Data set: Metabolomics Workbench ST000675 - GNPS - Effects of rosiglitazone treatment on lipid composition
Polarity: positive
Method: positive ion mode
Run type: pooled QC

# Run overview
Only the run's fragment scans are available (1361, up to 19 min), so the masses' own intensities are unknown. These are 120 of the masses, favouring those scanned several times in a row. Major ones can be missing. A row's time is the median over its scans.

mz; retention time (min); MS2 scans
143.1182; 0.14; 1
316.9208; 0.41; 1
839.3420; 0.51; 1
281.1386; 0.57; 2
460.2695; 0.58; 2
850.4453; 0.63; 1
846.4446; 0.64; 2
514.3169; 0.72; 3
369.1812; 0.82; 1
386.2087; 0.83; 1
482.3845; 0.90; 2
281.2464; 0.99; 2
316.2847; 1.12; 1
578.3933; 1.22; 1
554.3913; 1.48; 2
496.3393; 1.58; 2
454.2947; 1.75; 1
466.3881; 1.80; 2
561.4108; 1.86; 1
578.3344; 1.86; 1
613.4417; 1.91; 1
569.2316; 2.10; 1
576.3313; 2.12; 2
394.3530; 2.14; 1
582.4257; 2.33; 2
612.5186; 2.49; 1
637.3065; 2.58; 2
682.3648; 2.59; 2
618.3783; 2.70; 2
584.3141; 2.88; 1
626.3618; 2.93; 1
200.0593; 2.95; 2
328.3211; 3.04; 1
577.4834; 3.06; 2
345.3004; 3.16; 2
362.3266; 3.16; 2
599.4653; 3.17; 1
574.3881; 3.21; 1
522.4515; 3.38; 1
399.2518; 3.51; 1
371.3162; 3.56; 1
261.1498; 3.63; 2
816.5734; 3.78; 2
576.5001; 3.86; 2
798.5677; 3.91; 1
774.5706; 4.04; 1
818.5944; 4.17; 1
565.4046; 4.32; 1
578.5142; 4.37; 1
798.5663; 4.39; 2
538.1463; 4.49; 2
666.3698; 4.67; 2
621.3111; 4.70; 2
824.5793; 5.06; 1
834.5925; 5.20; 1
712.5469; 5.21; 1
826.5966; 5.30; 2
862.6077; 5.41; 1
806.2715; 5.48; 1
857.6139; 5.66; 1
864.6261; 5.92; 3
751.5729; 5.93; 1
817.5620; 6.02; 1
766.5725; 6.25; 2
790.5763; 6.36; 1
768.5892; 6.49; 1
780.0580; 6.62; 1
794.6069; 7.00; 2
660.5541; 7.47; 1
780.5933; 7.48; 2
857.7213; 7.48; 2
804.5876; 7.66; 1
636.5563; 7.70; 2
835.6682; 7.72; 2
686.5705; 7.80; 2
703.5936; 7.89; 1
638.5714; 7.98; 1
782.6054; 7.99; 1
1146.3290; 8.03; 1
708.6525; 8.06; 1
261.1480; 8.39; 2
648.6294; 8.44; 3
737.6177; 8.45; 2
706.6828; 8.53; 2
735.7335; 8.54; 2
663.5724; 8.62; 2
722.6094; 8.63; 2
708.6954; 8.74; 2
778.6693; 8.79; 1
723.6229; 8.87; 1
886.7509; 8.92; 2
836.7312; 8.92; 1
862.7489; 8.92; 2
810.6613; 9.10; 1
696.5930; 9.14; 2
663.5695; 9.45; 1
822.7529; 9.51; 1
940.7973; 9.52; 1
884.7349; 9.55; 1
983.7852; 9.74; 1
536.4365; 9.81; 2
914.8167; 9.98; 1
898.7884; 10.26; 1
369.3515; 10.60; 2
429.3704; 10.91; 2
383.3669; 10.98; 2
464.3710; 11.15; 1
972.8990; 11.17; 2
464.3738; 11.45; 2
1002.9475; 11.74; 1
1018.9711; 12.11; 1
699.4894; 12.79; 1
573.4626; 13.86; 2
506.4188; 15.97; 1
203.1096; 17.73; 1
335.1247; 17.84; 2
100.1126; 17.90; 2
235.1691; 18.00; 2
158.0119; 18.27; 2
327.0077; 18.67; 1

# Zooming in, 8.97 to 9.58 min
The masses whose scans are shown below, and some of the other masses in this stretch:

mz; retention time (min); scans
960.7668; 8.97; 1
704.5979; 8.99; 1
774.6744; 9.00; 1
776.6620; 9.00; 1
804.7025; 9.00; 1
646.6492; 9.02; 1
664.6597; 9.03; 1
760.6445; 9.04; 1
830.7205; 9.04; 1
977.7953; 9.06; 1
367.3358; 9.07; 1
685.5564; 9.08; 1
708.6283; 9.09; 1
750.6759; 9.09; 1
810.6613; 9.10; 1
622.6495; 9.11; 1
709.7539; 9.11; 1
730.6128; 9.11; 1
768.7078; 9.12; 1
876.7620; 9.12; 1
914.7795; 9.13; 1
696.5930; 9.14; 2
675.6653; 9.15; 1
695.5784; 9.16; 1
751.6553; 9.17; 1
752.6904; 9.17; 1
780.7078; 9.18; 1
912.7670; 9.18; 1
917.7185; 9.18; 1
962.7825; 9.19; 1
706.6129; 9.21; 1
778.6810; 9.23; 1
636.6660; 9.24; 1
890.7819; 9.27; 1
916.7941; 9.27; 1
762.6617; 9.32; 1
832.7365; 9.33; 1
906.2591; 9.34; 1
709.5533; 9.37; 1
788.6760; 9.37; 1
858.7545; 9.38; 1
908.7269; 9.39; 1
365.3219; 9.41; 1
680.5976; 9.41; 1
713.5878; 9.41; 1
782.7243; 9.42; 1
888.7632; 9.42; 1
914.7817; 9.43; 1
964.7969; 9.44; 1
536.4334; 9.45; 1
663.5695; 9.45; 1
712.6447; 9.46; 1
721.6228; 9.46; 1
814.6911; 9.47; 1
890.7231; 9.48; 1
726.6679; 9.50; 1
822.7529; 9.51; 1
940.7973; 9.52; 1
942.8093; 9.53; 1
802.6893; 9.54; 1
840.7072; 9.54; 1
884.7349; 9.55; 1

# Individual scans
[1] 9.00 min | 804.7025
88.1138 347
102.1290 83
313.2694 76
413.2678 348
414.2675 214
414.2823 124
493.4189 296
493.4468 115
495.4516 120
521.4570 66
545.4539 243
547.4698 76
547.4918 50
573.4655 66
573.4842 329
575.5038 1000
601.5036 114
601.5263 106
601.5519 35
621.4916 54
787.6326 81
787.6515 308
Ion formula probably C50H94NO6+. A better scan would help confirm this.

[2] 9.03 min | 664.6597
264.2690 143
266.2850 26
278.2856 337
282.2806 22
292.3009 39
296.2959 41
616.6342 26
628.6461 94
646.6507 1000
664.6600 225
Ion C43H86NO3+, likely [M+H]+ of C43H85NO3; structure open. Likely class: Sphingolipids.
Peaks: 664.6600 precursor | 646.6507 C43H84NO2+ | 296.2959 C19H38NO+ | 278.2856 C19H36N+ | 264.2690 C18H34N+

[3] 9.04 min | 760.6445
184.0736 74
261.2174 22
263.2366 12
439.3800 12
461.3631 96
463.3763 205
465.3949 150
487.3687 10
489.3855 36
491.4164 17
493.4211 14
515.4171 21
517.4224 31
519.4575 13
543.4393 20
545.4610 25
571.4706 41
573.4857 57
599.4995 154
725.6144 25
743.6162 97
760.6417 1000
Lipid: TG 44:4 (C47H82O6, [M+NH4]+).
Peaks: 760.6417 precursor | 743.6162 C47H83O6+ | 725.6144 C47H81O5+ | 573.4857 C37H65O4+ | 571.4706 C37H63O4+ | 545.4610 C35H61O4+ | 543.4393 C35H59O4+ | 489.3855 C30H51NO4+• | 465.3949 C29H53O4+ | 463.3763 C29H51O4+ | 461.3631 C29H49O4+ | 439.3800 C27H51O4+ | 263.2366 C18H31O+

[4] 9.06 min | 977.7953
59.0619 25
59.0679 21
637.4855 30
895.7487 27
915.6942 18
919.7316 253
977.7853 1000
Ion formula probably C61H105N2O7+. Another ion of the same compound would help confirm this.
Peaks: 977.7853 precursor | 919.7316 C58H97NO7+• | 895.7487 C56H99N2O6+ | 637.4855 C41H65O5+

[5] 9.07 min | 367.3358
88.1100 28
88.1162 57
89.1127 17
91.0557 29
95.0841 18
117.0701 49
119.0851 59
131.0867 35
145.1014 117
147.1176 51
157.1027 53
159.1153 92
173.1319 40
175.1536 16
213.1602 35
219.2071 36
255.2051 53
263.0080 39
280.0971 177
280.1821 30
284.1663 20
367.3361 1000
Ion formula probably C27H43+.

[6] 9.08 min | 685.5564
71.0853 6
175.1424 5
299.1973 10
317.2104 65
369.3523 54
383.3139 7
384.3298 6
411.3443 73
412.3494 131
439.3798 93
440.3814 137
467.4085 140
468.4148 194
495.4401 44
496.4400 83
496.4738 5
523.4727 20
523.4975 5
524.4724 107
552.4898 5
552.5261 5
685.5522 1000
Ion formula probably C45H74NaO3+. Another ion of the same compound would help confirm this.

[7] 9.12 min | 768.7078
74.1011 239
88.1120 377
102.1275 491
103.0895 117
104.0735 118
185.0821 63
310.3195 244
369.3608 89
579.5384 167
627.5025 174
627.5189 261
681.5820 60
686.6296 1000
Composition C47H94NO6+; not identified further.
Peaks: 686.6296 C41H84NO6+ | 579.5384 C37H71O4+ | 185.0821 C9H13O4+

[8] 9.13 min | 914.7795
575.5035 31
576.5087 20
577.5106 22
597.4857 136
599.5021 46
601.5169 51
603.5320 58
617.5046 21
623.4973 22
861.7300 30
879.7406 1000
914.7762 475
Ion C57H104NO7+, likely [M+NH4]+ of C57H100O7; structure open. Likely class: Glycerolipids.
Peaks: 914.7762 precursor | 879.7406 C57H99O6+ | 603.5320 C39H71O4+ | 601.5169 C39H69O4+ | 599.5021 C39H67O4+ | 597.4857 C39H65O4+

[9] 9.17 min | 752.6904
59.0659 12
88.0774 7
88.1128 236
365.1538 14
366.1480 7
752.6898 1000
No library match. Formula candidates: C50H90NO3+ 0.69. By mass alone: 88.1128 C5H14N+.

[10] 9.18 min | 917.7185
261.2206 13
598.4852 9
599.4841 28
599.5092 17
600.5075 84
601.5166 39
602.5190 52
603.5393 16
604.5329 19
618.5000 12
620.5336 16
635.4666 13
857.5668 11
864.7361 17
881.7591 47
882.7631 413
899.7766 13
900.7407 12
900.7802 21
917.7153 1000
Composition C57H98NaO7+; not identified further. Another ion of the same compound would help confirm this.

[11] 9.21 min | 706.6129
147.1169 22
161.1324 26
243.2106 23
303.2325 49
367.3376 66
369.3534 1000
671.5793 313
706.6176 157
[M+NH4]+ of CE 20:4;O, C47H76O3.
Peaks: 706.6176 precursor | 671.5793 C47H75O2+ | 369.3534 C27H45+ | 367.3376 C27H43+ | 303.2325 C20H31O2+

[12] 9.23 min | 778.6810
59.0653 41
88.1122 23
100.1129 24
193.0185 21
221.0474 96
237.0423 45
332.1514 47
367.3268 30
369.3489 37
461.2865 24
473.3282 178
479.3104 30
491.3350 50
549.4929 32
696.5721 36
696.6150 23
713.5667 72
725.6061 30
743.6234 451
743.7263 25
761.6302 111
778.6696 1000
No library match. No confident formula. By mass alone: 100.1129 C6H14N+, 88.1122 C5H14N+.

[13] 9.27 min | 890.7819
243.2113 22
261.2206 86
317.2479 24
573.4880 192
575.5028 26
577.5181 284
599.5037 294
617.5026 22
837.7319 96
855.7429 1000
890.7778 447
Ion C55H104NO7+, likely [M+NH4]+ of C55H100O7; structure open. Likely class: Glycerolipids.
Peaks: 890.7778 precursor | 855.7429 C55H99O6+ | 837.7319 C55H97O5+ | 577.5181 C37H69O4+ | 573.4880 C37H65O4+ | 261.2206 C18H29O+

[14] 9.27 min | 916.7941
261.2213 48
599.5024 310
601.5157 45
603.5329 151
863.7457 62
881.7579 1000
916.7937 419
Ion formula probably C57H106NO7+.
Peaks: 916.7937 precursor | 881.7579 C57H101O6+ | 863.7457 C57H99O5+ | 603.5329 C39H71O4+ | 599.5024 C39H67O4+ | 261.2213 C18H29O+

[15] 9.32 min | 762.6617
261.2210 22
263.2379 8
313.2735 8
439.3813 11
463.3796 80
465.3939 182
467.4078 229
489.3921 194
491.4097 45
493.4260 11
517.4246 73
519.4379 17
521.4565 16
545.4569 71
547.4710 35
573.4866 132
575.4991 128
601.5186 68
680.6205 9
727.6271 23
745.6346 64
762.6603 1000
Lipid: TG 44:3 (C47H84O6, [M+NH4]+).
Peaks: 762.6603 precursor | 745.6346 C47H85O6+ | 727.6271 C47H83O5+ | 601.5186 C39H69O4+ | 573.4866 C37H65O4+ | 547.4710 C35H63O4+ | 545.4569 C35H61O4+ | 521.4565 C33H61O4+ | 517.4246 C33H57O4+ | 493.4260 C31H57O4+ | 491.4097 C31H55O4+ | 489.3921 C31H53O4+ | 467.4078 C29H55O4+ | 465.3939 C29H53O4+ | 463.3796 C29H51O4+ | 439.3813 C27H51O4+ | 261.2210 C18H29O+

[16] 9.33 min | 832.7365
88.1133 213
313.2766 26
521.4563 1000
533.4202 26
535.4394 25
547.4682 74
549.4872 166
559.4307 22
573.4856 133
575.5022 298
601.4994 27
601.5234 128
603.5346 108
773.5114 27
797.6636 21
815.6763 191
Composition C52H98NO6+; not identified further. Likely class: Glycerolipids.
Peaks: 603.5346 C39H71O4+ | 601.5234 C39H69O4+ | 575.5022 C37H67O4+ | 573.4856 C37H65O4+ | 549.4872 C35H65O4+ | 521.4563 C33H61O4+

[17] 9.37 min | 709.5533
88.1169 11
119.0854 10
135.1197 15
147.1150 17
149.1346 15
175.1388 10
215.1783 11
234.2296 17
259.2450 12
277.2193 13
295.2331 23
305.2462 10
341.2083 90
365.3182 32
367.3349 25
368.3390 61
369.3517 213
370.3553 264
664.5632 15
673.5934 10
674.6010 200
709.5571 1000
Composition C47H74NaO3+; not identified further. Another ion of the same compound would help confirm this.

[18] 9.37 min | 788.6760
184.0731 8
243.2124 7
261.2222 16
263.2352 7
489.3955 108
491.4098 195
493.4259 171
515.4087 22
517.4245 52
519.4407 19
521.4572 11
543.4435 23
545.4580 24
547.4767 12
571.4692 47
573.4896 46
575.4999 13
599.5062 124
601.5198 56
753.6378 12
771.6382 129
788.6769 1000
Composition C49H90NO6+; not identified further.
Peaks: 788.6769 precursor | 753.6378 C49H85O5+ | 601.5198 C39H69O4+ | 599.5062 C39H67O4+ | 573.4896 C37H65O4+ | 547.4767 C35H63O4+ | 545.4580 C35H61O4+ | 543.4435 C35H59O4+ | 521.4572 C33H61O4+ | 519.4407 C33H59O4+ | 517.4245 C33H57O4+ | 515.4087 C33H55O4+ | 493.4259 C31H57O4+ | 491.4098 C31H55O4+ | 489.3955 C31H53O4+ | 261.2222 C18H29O+

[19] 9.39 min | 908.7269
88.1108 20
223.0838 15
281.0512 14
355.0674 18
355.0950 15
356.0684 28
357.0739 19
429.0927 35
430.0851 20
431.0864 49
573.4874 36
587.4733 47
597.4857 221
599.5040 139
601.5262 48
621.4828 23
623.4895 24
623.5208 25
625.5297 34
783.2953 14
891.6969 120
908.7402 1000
Composition C57H98NO7+; not identified further. Likely class: Glycerolipids.
Peaks: 908.7402 precursor | 623.4895 C37H67O7+ | 599.5040 C39H67O4+ | 597.4857 C39H65O4+ | 573.4874 C37H65O4+

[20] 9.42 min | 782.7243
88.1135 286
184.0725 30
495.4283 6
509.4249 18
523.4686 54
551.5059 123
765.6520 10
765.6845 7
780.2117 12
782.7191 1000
Composition C48H96NO6+; not identified further. Likely class: Glycerolipids.
Peaks: 782.7191 precursor | 551.5059 C35H67O4+

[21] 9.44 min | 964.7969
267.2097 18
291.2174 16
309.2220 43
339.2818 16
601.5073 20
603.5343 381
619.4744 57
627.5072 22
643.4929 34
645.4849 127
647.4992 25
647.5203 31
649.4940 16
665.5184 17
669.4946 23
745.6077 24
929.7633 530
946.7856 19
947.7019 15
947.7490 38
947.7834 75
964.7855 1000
Ion formula probably C61H106NO7+.
Peaks: 929.7633 C61H101O6+ | 643.4929 C40H67O6+ | 619.4744 C41H63O4+ | 603.5343 C39H71O4+ | 309.2220 C22H29O+

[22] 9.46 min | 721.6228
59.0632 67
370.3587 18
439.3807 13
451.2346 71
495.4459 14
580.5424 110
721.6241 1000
Ion formula probably C47H81N2O3+. Another ion of the same compound would help confirm this.

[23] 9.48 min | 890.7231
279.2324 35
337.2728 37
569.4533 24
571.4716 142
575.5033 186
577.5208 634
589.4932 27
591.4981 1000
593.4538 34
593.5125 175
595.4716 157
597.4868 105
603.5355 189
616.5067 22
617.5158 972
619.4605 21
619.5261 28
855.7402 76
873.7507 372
Ion formula probably C57H96NO6+.
Peaks: 617.5158 C39H69O5+ | 603.5355 C39H71O4+ | 597.4868 C39H65O4+ | 595.4716 C39H63O4+ | 593.5125 C37H69O5+ | 591.4981 C37H67O5+ | 577.5208 C37H69O4+ | 575.5033 C37H67O4+ | 571.4716 C37H63O4+

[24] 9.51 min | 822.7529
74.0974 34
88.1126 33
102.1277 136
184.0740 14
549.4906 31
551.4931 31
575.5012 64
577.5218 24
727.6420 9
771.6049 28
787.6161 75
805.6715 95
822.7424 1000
Ion formula probably C51H100NO6+. Likely class: Glycerolipids.
Peaks: 577.5218 C37H69O4+ | 549.4906 C35H65O4+

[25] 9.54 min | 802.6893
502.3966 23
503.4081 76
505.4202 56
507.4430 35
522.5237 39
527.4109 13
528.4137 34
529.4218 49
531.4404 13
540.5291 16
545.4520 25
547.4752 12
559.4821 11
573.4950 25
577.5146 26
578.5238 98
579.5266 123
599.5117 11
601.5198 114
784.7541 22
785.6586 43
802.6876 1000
Ion formula probably C50H92NO6+. A better scan would help confirm this.
Peaks: 802.6876 precursor | 601.5198 C39H69O4+ | 547.4752 C35H63O4+ | 540.5291 C38H68O+• | 531.4404 C34H59O4+ | 522.5237 C34H68NO2+ | 507.4430 C32H59O4+ | 503.4081 C32H55O4+

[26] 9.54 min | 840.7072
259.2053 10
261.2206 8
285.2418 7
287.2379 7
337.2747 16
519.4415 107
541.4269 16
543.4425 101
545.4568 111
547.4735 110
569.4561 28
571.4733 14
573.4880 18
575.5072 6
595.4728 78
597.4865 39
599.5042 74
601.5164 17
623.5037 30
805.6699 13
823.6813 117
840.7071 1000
triacylglycerol; TG 50:6; C53H90O6; [M+NH4]+.
Peaks: 840.7071 precursor | 823.6813 C53H91O6+ | 805.6699 C53H89O5+ | 623.5037 C41H67O4+ | 601.5164 C39H69O4+ | 599.5042 C39H67O4+ | 597.4865 C39H65O4+ | 595.4728 C39H63O4+ | 575.5072 C37H67O4+ | 573.4880 C37H65O4+ | 571.4733 C37H63O4+ | 569.4561 C37H61O4+ | 547.4735 C35H63O4+ | 545.4568 C35H61O4+ | 543.4425 C35H59O4+ | 541.4269 C35H57O4+ | 519.4415 C33H59O4+ | 337.2747 C21H37O3+ | 287.2379 C20H31O+ | 285.2418 C17H33O3+ | 261.2206 C18H29O+ | 259.2053 C18H27O+

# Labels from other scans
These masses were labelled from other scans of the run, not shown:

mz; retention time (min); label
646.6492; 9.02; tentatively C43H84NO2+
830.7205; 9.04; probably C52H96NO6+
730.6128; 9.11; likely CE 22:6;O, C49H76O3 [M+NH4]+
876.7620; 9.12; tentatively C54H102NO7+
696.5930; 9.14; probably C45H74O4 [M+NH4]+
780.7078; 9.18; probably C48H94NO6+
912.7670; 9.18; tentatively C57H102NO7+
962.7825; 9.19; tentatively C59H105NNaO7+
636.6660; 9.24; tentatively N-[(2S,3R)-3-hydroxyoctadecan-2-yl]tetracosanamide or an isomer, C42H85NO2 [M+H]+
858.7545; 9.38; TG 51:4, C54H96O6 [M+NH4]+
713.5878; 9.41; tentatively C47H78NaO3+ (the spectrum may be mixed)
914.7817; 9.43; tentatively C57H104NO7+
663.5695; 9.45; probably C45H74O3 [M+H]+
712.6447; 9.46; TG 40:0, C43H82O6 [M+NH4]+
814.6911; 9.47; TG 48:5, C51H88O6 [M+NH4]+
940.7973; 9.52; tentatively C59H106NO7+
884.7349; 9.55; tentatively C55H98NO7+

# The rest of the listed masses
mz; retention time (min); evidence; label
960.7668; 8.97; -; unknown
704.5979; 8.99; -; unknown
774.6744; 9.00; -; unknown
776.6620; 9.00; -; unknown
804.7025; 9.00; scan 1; tentatively C50H94NO6+
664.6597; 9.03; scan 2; probably C43H85NO3 [M+H]+
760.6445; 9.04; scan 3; TG 44:4, C47H82O6 [M+NH4]+
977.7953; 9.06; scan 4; tentatively C61H105N2O7+
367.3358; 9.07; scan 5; tentatively C27H43+
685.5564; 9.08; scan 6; tentatively C45H74NaO3+
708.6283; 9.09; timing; probably [M+2Na-H]+ of the molecule that gives 664.6597 (C43H85NO3)
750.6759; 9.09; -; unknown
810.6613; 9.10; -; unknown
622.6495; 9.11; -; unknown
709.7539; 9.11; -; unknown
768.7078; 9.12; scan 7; C47H94NO6+
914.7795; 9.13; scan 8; probably C57H100O7 [M+NH4]+
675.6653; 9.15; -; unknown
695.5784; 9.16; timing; probably [M+H-H2O]+ of the molecule that gives 730.6128 (likely CE 22:6;O)
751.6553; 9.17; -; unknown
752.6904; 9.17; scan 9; unknown
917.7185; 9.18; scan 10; probably C57H98NaO7+
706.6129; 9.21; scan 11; CE 20:4;O, C47H76O3 [M+NH4]+
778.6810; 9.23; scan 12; unknown
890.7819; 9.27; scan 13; probably C55H100O7 [M+NH4]+
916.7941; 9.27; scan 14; tentatively C57H106NO7+
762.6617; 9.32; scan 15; TG 44:3, C47H84O6 [M+NH4]+
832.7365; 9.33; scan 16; C52H98NO6+
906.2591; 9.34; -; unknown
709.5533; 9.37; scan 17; probably C47H74NaO3+
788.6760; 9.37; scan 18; C49H90NO6+
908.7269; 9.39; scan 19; C57H98NO7+
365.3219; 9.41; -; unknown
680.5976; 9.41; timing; probably [M+NH4]+ of the molecule that gives 663.5695 (C45H74O3)
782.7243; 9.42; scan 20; C48H96NO6+
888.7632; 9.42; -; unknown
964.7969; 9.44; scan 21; tentatively C61H106NO7+
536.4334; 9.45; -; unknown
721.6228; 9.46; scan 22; tentatively C47H81N2O3+
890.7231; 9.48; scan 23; tentatively C57H96NO6+
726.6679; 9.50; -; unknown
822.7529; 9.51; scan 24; tentatively C51H100NO6+
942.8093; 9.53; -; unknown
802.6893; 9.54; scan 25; tentatively C50H92NO6+
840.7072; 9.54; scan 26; TG 50:6, C53H90O6 [M+NH4]+

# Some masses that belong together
- At 9.03 min, 2 masses probably come from one molecule, C43H85NO3: 664.6597 [M+H]+ and 708.6283 [M+2Na-H]+.
- At 9.11 min, 2 masses probably come from one molecule, likely CE 22:6;O (C49H76O3): 730.6128 [M+NH4]+ and 695.5784 [M+H-H2O]+.
- At 9.45 min, 2 masses probably come from one molecule, C45H74O3: 663.5695 [M+H]+ and 680.5976 [M+NH4]+.